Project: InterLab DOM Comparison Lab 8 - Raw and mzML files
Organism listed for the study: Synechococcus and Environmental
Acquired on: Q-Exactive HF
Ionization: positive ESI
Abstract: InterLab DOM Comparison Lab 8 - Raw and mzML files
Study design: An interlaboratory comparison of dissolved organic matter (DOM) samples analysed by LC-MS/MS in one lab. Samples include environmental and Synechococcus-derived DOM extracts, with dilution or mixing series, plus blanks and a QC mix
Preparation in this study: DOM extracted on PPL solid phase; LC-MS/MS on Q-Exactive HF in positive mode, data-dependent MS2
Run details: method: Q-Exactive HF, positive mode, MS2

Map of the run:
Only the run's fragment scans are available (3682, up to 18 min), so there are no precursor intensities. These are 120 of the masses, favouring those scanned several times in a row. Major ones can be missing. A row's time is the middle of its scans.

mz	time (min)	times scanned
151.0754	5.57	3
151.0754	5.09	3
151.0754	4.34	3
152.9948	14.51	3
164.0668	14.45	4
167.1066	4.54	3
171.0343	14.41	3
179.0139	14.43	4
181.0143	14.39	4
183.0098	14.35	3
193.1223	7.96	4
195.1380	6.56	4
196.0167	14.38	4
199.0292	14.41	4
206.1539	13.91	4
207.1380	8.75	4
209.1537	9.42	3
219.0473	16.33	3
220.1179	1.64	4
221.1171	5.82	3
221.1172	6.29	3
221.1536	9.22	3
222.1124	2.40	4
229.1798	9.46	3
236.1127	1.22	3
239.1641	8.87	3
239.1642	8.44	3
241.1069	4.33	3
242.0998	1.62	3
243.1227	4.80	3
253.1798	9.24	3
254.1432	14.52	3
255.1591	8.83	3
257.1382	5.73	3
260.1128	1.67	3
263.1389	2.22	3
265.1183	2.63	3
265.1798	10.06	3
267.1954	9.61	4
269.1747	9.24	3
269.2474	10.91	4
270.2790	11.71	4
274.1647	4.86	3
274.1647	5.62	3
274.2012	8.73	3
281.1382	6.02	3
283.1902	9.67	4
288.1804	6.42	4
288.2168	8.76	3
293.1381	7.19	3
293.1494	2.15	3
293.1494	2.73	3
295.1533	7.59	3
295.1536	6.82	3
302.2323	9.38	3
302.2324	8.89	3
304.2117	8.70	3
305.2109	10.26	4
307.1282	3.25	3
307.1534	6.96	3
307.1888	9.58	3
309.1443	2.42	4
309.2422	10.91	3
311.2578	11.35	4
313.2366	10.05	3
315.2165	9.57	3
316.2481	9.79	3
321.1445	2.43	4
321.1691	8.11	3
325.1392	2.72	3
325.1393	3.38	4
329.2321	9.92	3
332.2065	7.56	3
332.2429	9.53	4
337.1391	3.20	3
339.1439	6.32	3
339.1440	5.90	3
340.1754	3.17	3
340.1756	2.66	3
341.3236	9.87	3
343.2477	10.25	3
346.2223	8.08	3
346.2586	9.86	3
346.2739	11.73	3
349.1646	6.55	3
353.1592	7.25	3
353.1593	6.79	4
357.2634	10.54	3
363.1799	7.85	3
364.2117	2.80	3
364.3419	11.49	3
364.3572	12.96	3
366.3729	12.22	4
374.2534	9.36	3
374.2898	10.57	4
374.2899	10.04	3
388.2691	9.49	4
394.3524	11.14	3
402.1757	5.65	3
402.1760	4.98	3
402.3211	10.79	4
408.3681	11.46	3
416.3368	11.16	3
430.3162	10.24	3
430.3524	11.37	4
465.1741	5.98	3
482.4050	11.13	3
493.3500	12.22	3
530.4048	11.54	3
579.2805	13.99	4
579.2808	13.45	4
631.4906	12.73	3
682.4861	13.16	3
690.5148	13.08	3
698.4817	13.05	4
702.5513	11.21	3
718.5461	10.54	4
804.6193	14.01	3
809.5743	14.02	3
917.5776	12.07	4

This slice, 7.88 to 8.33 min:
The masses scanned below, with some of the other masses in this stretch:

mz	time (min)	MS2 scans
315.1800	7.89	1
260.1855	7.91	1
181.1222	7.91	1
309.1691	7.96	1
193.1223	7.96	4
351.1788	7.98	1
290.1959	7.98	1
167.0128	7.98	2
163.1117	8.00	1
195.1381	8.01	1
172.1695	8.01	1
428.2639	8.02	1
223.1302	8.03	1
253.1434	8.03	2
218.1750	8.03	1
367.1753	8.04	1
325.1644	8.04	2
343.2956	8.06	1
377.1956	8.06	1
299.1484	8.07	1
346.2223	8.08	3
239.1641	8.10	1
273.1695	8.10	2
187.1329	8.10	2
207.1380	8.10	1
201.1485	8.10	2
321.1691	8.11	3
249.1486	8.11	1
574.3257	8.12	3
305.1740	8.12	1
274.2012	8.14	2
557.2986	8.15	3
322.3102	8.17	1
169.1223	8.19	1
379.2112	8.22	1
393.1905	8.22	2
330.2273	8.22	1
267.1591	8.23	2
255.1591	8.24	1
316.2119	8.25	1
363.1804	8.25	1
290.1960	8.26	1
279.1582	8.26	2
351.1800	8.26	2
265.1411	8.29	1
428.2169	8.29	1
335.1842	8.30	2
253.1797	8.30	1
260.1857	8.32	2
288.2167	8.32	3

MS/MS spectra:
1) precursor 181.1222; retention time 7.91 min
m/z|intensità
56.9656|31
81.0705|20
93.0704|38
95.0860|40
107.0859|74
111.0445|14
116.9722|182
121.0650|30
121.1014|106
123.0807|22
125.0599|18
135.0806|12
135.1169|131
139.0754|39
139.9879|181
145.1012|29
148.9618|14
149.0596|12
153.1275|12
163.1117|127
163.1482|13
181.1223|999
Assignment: [M+H]+ of C11H16O2; best candidate, uncertain: Dihydroactinidiolide, CC1(C)CCCC2(C)OC(=O)C=C12.
Peak formulas, by exact mass:
  m/z 81.0705 C6H9+
  m/z 93.0704 C7H9+
  m/z 95.0860 C7H11+
  m/z 107.0859 C8H11+
  m/z 111.0445 C6H7O2+
  m/z 121.0650 C8H9O+
  m/z 121.1014 C9H13+
  m/z 123.0807 C8H11O+
  m/z 125.0599 C7H9O2+
  m/z 135.0806 C9H11O+
  m/z 135.1169 C10H15+
  m/z 139.0754 C8H11O2+
  m/z 145.1012 C11H13+
  m/z 153.1275 C10H17O+
  m/z 163.1117 C11H15O+
  m/z 181.1223 C11H17O2+ precursor
Candidates for C11H16O2 [M+H]+, with the chance of each:
  Dihydroactinidiolide, CC1(C)CCCC2(C)OC(=O)C=C12, p=0.55
  other, p=0.45

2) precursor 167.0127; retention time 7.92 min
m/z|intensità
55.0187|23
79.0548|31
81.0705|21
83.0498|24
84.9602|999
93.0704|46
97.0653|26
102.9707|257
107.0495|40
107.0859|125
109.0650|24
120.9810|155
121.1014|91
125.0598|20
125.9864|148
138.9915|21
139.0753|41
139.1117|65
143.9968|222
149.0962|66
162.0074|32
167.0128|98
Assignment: Likely inorganic or metal-containing ion.

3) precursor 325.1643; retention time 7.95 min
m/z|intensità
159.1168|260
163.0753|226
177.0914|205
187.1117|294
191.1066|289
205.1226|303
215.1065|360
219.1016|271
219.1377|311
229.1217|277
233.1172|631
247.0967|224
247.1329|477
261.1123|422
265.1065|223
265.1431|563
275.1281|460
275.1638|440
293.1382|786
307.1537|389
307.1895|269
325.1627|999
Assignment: Neutral losses: H2O to 307.1537, CH4O to 293.1382, C2H4O2 to 265.1431. Small ions: 159.1168 C12H15+. Formula: undetermined. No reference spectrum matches.

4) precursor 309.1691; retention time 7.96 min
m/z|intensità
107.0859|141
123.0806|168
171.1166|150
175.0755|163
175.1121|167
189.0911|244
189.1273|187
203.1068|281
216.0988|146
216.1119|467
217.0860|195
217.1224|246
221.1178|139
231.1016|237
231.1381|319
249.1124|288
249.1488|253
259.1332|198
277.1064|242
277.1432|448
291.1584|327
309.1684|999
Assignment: Neutral losses: H2O to 291.1584, CH4O to 277.1432, C2H4O2 to 249.1488. Small ions: 123.0806 C8H11O+, 107.0859 C8H11+. Formula: undetermined. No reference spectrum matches.

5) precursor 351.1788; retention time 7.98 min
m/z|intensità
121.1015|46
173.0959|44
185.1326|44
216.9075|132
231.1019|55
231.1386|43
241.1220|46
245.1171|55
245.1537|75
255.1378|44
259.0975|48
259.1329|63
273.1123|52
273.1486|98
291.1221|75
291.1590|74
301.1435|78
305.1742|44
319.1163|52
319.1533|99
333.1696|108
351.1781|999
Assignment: Neutral losses: H2O to 333.1696, CH4O to 319.1533, CH2O2 to 305.1742, C2H4O2 to 291.1590. Small ions: 121.1015 C9H13+. Formula: undetermined. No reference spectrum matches.

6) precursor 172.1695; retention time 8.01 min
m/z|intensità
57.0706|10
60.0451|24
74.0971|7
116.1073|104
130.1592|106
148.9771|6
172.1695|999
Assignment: Likely N,N-Dibutylacetamide, CCCCN(CCCC)C(C)=O (C10H21NO, [M+H]+).
Peak formulas, by exact mass:
  m/z 57.0706 C4H9+ (piece *CCCC)
  m/z 60.0451 C2H6NO+
  m/z 74.0971 C4H12N+
  m/z 116.1073 C6H14NO+ (piece *N(CCCC)C(C)=O)
  m/z 130.1592 C8H20N+
  m/z 172.1695 C10H22NO+ precursor
Candidates for C10H21NO [M+H]+, with the chance of each:
  N,N-Dibutylacetamide, CCCCN(CCCC)C(C)=O, p=0.71
  other, p=0.29

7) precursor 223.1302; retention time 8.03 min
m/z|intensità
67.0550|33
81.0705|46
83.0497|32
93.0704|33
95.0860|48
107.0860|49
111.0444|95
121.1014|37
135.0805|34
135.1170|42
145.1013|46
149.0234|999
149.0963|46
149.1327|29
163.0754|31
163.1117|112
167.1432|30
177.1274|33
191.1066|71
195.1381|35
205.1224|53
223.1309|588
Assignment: The ion is C11H20NaO3+. This ion alone may not settle the call. Much of the strong signal is not assigned to this ion.

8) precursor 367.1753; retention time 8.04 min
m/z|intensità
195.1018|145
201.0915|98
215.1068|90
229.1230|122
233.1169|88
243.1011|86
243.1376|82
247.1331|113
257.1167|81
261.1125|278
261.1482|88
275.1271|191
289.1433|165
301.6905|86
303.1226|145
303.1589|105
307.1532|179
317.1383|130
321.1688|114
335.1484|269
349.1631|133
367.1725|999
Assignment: Neutral losses: CH2O2 + H2O to 303.1589. Formula: undetermined. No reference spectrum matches.

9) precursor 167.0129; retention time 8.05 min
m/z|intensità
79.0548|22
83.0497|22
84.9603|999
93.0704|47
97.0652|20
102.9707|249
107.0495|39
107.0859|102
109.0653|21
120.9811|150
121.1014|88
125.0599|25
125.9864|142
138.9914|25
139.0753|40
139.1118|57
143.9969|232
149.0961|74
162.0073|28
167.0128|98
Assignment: Likely inorganic or metal-containing ion.

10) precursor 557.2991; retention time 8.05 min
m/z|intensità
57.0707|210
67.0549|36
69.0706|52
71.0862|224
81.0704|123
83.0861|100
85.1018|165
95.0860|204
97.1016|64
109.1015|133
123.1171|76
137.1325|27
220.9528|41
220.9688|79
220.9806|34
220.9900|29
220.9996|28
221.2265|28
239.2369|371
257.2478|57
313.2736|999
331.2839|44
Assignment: Probably SQMG 16:0, C25H48O11S, as [M+H]+.
Peak formulas, by exact mass:
  m/z 57.0707 C4H9+
  m/z 69.0706 C5H9+
  m/z 71.0862 C5H11+
  m/z 81.0704 C6H9+
  m/z 83.0861 C6H11+
  m/z 85.1018 C6H13+
  m/z 95.0860 C7H11+
  m/z 97.1016 C7H13+
  m/z 109.1015 C8H13+
  m/z 123.1171 C9H15+
  m/z 239.2369 C16H31O+
  m/z 257.2478 C16H33O2+
  m/z 313.2736 C19H37O3+

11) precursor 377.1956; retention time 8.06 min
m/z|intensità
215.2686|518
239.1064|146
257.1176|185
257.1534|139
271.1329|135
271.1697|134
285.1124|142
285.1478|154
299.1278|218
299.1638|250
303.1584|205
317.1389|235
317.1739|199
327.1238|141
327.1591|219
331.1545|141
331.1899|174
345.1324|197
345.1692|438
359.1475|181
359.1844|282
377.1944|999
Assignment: Neutral losses: CH4O to 345.1692, CH2O2 to 331.1899, C2H6O to 331.1545. Formula: undetermined. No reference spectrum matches.

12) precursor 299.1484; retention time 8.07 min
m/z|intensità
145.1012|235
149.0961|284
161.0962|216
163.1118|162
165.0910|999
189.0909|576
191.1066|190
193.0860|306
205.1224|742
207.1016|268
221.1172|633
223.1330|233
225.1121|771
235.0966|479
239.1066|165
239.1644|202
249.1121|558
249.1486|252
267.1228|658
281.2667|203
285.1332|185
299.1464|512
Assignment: Neutral losses: CH4O to 267.1228. Candidate ion formulas, none certain: C15H23O6+, score 0.84. If right, neutral C15H22O6, [M+H]+. Assuming C15H23O6+: fragment formulas: 285.1332 C14H21O6+, 267.1228 C14H19O5+, 249.1121 C14H17O4+, 235.0966 C13H15O4+, 225.1121 C12H17O4+, 223.1330 C13H19O3+, 221.1172 C13H17O3+, 207.1016 C12H15O3+, 205.1224 C13H17O2+, 193.0860 C11H13O3+, 191.1066 C12H15O2+, 189.0909 C12H13O2+, 165.0910 C10H13O2+, 163.1118 C11H15O+, 161.0962 C11H13O+, 149.0961 C10H13O+, 145.1012 C11H13+. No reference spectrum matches.

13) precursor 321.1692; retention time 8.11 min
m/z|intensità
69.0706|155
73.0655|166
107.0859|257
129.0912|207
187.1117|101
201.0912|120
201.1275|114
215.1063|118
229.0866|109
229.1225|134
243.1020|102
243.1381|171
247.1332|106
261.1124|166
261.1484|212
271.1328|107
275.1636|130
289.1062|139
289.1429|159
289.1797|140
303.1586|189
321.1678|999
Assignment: Neutral losses: H2O to 303.1586, CH4O to 289.1429, CH2O2 to 275.1636, C2H4O2 to 261.1484. Candidate ion formulas, none certain: C18H25O5+, score 0.90. If right, neutral C18H24O5, [M+H]+. Assuming C18H25O5+: assigned product ions: 271.1328 C17H19O3+, 261.1484 C16H21O3+, 261.1124 C15H17O4+, 247.1332 C15H19O3+, 243.1381 C16H19O2+, 243.1020 C15H15O3+, 229.1225 C15H17O2+, 215.1063 C14H15O2+, 201.1275 C14H17O+, 201.0912 C13H13O2+, 187.1117 C13H15O+, 129.0912 C7H13O2+, 107.0859 C8H11+, 73.0655 C4H9O+, 69.0706 C5H9+. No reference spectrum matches.

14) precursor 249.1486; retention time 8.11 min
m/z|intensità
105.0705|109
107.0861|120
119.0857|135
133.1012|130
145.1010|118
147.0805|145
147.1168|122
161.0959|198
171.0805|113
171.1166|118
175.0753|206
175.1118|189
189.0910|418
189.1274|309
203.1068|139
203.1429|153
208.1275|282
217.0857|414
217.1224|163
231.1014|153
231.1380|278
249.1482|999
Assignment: The ion is C15H21O3+.
Peak formulas, by exact mass:
  m/z 105.0705 C8H9+
  m/z 107.0861 C8H11+
  m/z 119.0857 C9H11+
  m/z 133.1012 C10H13+
  m/z 145.1010 C11H13+
  m/z 147.0805 C10H11O+
  m/z 147.1168 C11H15+
  m/z 161.0959 C11H13O+
  m/z 171.0805 C12H11O+
  m/z 171.1166 C13H15+
  m/z 175.0753 C11H11O2+
  m/z 175.1118 C12H15O+
  m/z 189.0910 C12H13O2+
  m/z 189.1274 C13H17O+
  m/z 203.1068 C13H15O2+
  m/z 203.1429 C14H19O+
  m/z 217.1224 C14H17O2+
  m/z 231.1380 C15H19O2+
  m/z 249.1482 C15H21O3+ precursor

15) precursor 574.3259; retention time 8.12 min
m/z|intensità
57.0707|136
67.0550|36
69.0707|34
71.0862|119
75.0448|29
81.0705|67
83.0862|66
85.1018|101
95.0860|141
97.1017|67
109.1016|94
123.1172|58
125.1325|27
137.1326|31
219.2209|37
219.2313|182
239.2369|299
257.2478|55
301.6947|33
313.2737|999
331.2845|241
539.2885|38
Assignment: A weak lead: SQMG 16:0, C25H48O11S, [M+NH4]+.
Peak formulas, by exact mass:
  m/z 57.0707 C4H9+
  m/z 71.0862 C5H11+
  m/z 81.0705 C6H9+
  m/z 83.0862 C6H11+
  m/z 85.1018 C6H13+
  m/z 95.0860 C7H11+
  m/z 97.1017 C7H13+
  m/z 109.1016 C8H13+
  m/z 123.1172 C9H15+
  m/z 239.2369 C16H31O+
  m/z 257.2478 C16H33O2+
  m/z 313.2737 C19H37O3+
  m/z 331.2845 C19H39O4+

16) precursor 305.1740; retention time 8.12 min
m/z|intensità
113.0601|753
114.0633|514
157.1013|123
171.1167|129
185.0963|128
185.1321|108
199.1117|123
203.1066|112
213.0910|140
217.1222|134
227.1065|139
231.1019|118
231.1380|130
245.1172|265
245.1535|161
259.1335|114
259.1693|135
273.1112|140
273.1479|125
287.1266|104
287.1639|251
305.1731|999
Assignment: Neutral losses: H2O to 287.1639, CH4O to 273.1479, CH2O2 to 259.1693, C2H4O2 to 245.1535. Small ions: 171.1167 C13H15+, 157.1013 C12H13+, 113.0601 C6H9O2+. Formula: undetermined. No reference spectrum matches.

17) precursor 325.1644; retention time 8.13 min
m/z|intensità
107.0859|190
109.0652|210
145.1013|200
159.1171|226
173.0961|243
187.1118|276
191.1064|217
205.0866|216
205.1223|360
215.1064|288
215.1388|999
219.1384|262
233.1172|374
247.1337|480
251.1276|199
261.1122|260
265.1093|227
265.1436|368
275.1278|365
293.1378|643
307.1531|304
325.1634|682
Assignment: Likely formula C17H24O6 ([M+H]+, ion C17H25O6+).
Peak formulas, by exact mass:
  m/z 107.0859 C8H11+
  m/z 109.0652 C7H9O+
  m/z 145.1013 C11H13+
  m/z 159.1171 C12H15+
  m/z 173.0961 C12H13O+
  m/z 187.1118 C13H15O+
  m/z 191.1064 C12H15O2+
  m/z 205.0866 C12H13O3+
  m/z 205.1223 C13H17O2+
  m/z 215.1064 C14H15O2+
  m/z 219.1384 C14H19O2+
  m/z 233.1172 C14H17O3+
  m/z 247.1337 C15H19O3+
  m/z 251.1276 C14H19O4+
  m/z 261.1122 C15H17O4+
  m/z 265.1436 C15H21O4+
  m/z 275.1278 C16H19O4+
  m/z 325.1634 C17H25O6+ precursor

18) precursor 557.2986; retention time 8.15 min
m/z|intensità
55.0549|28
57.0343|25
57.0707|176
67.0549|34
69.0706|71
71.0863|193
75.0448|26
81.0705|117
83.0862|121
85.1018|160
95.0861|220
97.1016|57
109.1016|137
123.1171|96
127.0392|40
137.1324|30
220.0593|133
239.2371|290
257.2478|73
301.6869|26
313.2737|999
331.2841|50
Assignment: Probably SQMG 16:0, C25H48O11S, as [M+H]+.
Peak formulas, by exact mass:
  m/z 57.0707 C4H9+
  m/z 69.0706 C5H9+
  m/z 71.0863 C5H11+
  m/z 81.0705 C6H9+
  m/z 83.0862 C6H11+
  m/z 85.1018 C6H13+
  m/z 95.0861 C7H11+
  m/z 97.1016 C7H13+
  m/z 109.1016 C8H13+
  m/z 123.1171 C9H15+
  m/z 239.2371 C16H31O+
  m/z 257.2478 C16H33O2+
  m/z 313.2737 C19H37O3+
  m/z 331.2841 C19H39O4+

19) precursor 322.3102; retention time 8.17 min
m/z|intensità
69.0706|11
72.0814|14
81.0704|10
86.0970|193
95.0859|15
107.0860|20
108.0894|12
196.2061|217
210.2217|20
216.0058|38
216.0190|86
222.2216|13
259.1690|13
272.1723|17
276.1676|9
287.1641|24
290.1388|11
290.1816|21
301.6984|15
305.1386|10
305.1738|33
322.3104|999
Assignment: Ion formula probably C21H40NO+. A better scan would help confirm this.
Peak formulas, by exact mass:
  m/z 69.0706 C5H9+
  m/z 72.0814 C4H10N+
  m/z 81.0704 C6H9+
  m/z 86.0970 C5H12N+
  m/z 95.0859 C7H11+
  m/z 107.0860 C8H11+
  m/z 196.2061 C13H26N+
  m/z 210.2217 C14H28N+
  m/z 222.2216 C15H28N+
  m/z 322.3104 C21H40NO+ precursor

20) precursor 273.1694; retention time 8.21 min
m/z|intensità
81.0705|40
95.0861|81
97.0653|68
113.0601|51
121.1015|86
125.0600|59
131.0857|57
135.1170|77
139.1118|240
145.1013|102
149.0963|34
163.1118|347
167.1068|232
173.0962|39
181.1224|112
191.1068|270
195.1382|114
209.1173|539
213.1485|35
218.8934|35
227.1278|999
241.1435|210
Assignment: Likely formula C14H24O5 ([M+H]+, ion C14H25O5+).
Peak formulas, by exact mass:
  m/z 81.0705 C6H9+
  m/z 95.0861 C7H11+
  m/z 97.0653 C6H9O+
  m/z 113.0601 C6H9O2+
  m/z 121.1015 C9H13+
  m/z 125.0600 C7H9O2+
  m/z 131.0857 C10H11+
  m/z 135.1170 C10H15+
  m/z 139.1118 C9H15O+
  m/z 145.1013 C11H13+
  m/z 163.1118 C11H15O+
  m/z 167.1068 C10H15O2+
  m/z 181.1224 C11H17O2+
  m/z 191.1068 C12H15O2+
  m/z 195.1382 C12H19O2+
  m/z 209.1173 C12H17O3+
  m/z 227.1278 C12H19O4+
  m/z 241.1435 C13H21O4+

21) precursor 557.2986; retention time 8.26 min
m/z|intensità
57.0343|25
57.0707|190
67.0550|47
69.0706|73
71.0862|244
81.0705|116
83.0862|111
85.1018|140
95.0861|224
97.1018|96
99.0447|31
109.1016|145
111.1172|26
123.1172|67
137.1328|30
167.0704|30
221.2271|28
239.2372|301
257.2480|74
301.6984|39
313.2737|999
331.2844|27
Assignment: Probably SQMG 16:0, C25H48O11S, as [M+H]+.
Peak formulas, by exact mass:
  m/z 57.0707 C4H9+
  m/z 67.0550 C5H7+
  m/z 69.0706 C5H9+
  m/z 71.0862 C5H11+
  m/z 81.0705 C6H9+
  m/z 83.0862 C6H11+
  m/z 85.1018 C6H13+
  m/z 95.0861 C7H11+
  m/z 97.1018 C7H13+
  m/z 109.1016 C8H13+
  m/z 123.1172 C9H15+
  m/z 239.2372 C16H31O+
  m/z 257.2480 C16H33O2+
  m/z 313.2737 C19H37O3+

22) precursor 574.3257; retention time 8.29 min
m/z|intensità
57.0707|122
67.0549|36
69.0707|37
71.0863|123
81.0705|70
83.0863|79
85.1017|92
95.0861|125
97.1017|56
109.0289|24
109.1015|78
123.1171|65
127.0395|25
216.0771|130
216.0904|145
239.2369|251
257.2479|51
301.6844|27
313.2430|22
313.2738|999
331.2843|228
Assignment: A weak lead: SQMG 16:0, C25H48O11S, [M+NH4]+.
Peak formulas, by exact mass:
  m/z 57.0707 C4H9+
  m/z 71.0863 C5H11+
  m/z 81.0705 C6H9+
  m/z 83.0863 C6H11+
  m/z 85.1017 C6H13+
  m/z 95.0861 C7H11+
  m/z 97.1017 C7H13+
  m/z 109.1015 C8H13+
  m/z 123.1171 C9H15+
  m/z 239.2369 C16H31O+
  m/z 257.2479 C16H33O2+
  m/z 313.2738 C19H37O3+
  m/z 331.2843 C19H39O4+

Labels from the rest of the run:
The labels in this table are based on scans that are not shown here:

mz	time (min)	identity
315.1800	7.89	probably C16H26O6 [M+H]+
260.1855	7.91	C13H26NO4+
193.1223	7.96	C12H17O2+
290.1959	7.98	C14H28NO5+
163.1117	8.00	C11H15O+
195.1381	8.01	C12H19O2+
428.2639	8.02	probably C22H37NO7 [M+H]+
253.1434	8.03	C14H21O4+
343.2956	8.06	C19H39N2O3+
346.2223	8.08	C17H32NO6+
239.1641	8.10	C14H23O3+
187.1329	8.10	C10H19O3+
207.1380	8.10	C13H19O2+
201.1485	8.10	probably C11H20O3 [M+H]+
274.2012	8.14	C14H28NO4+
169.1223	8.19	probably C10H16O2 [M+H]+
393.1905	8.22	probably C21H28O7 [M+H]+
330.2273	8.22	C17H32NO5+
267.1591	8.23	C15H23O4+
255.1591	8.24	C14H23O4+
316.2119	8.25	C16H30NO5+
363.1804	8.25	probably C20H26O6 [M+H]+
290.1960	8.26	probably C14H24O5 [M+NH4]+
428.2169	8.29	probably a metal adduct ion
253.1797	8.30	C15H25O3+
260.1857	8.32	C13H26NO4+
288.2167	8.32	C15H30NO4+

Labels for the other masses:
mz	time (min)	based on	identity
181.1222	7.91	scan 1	tentatively Dihydroactinidiolide, C11H16O2 [M+H]+
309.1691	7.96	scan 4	not assigned
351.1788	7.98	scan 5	not assigned
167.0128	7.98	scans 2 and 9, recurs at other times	probably an inorganic or metal-containing ion (perhaps background, or a peak's tail)
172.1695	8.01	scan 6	likely N,N-Dibutylacetamide, C10H21NO [M+H]+, usually a lab contaminant
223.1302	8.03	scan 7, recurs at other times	probably C11H20NaO3+ (the spectrum may be mixed) (perhaps background, or a peak's tail)
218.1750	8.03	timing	probably [M+NH4]+ of the molecule that gives 201.1485 (C11H20O3)
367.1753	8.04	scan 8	not assigned
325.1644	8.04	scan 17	probably C17H24O6 [M+H]+
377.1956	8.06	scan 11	not assigned
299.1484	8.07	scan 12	not assigned
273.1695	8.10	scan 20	probably C14H24O5 [M+H]+
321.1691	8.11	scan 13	not assigned
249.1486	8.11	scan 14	C15H21O3+
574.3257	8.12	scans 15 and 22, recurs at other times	tentatively SQMG 16:0, C25H48O11S [M+NH4]+ (perhaps background, or a peak's tail)
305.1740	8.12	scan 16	not assigned
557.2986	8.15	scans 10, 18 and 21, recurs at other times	likely SQMG 16:0, C25H48O11S [M+H]+ (perhaps background, or a peak's tail)
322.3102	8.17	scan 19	tentatively C21H40NO+
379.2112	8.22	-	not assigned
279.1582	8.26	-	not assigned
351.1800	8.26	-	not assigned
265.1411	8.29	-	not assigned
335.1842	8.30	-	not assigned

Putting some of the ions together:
- At 8.10 min, 2 masses probably come from one molecule, C11H20O3: 201.1485 [M+H]+ and 218.1750 [M+NH4]+.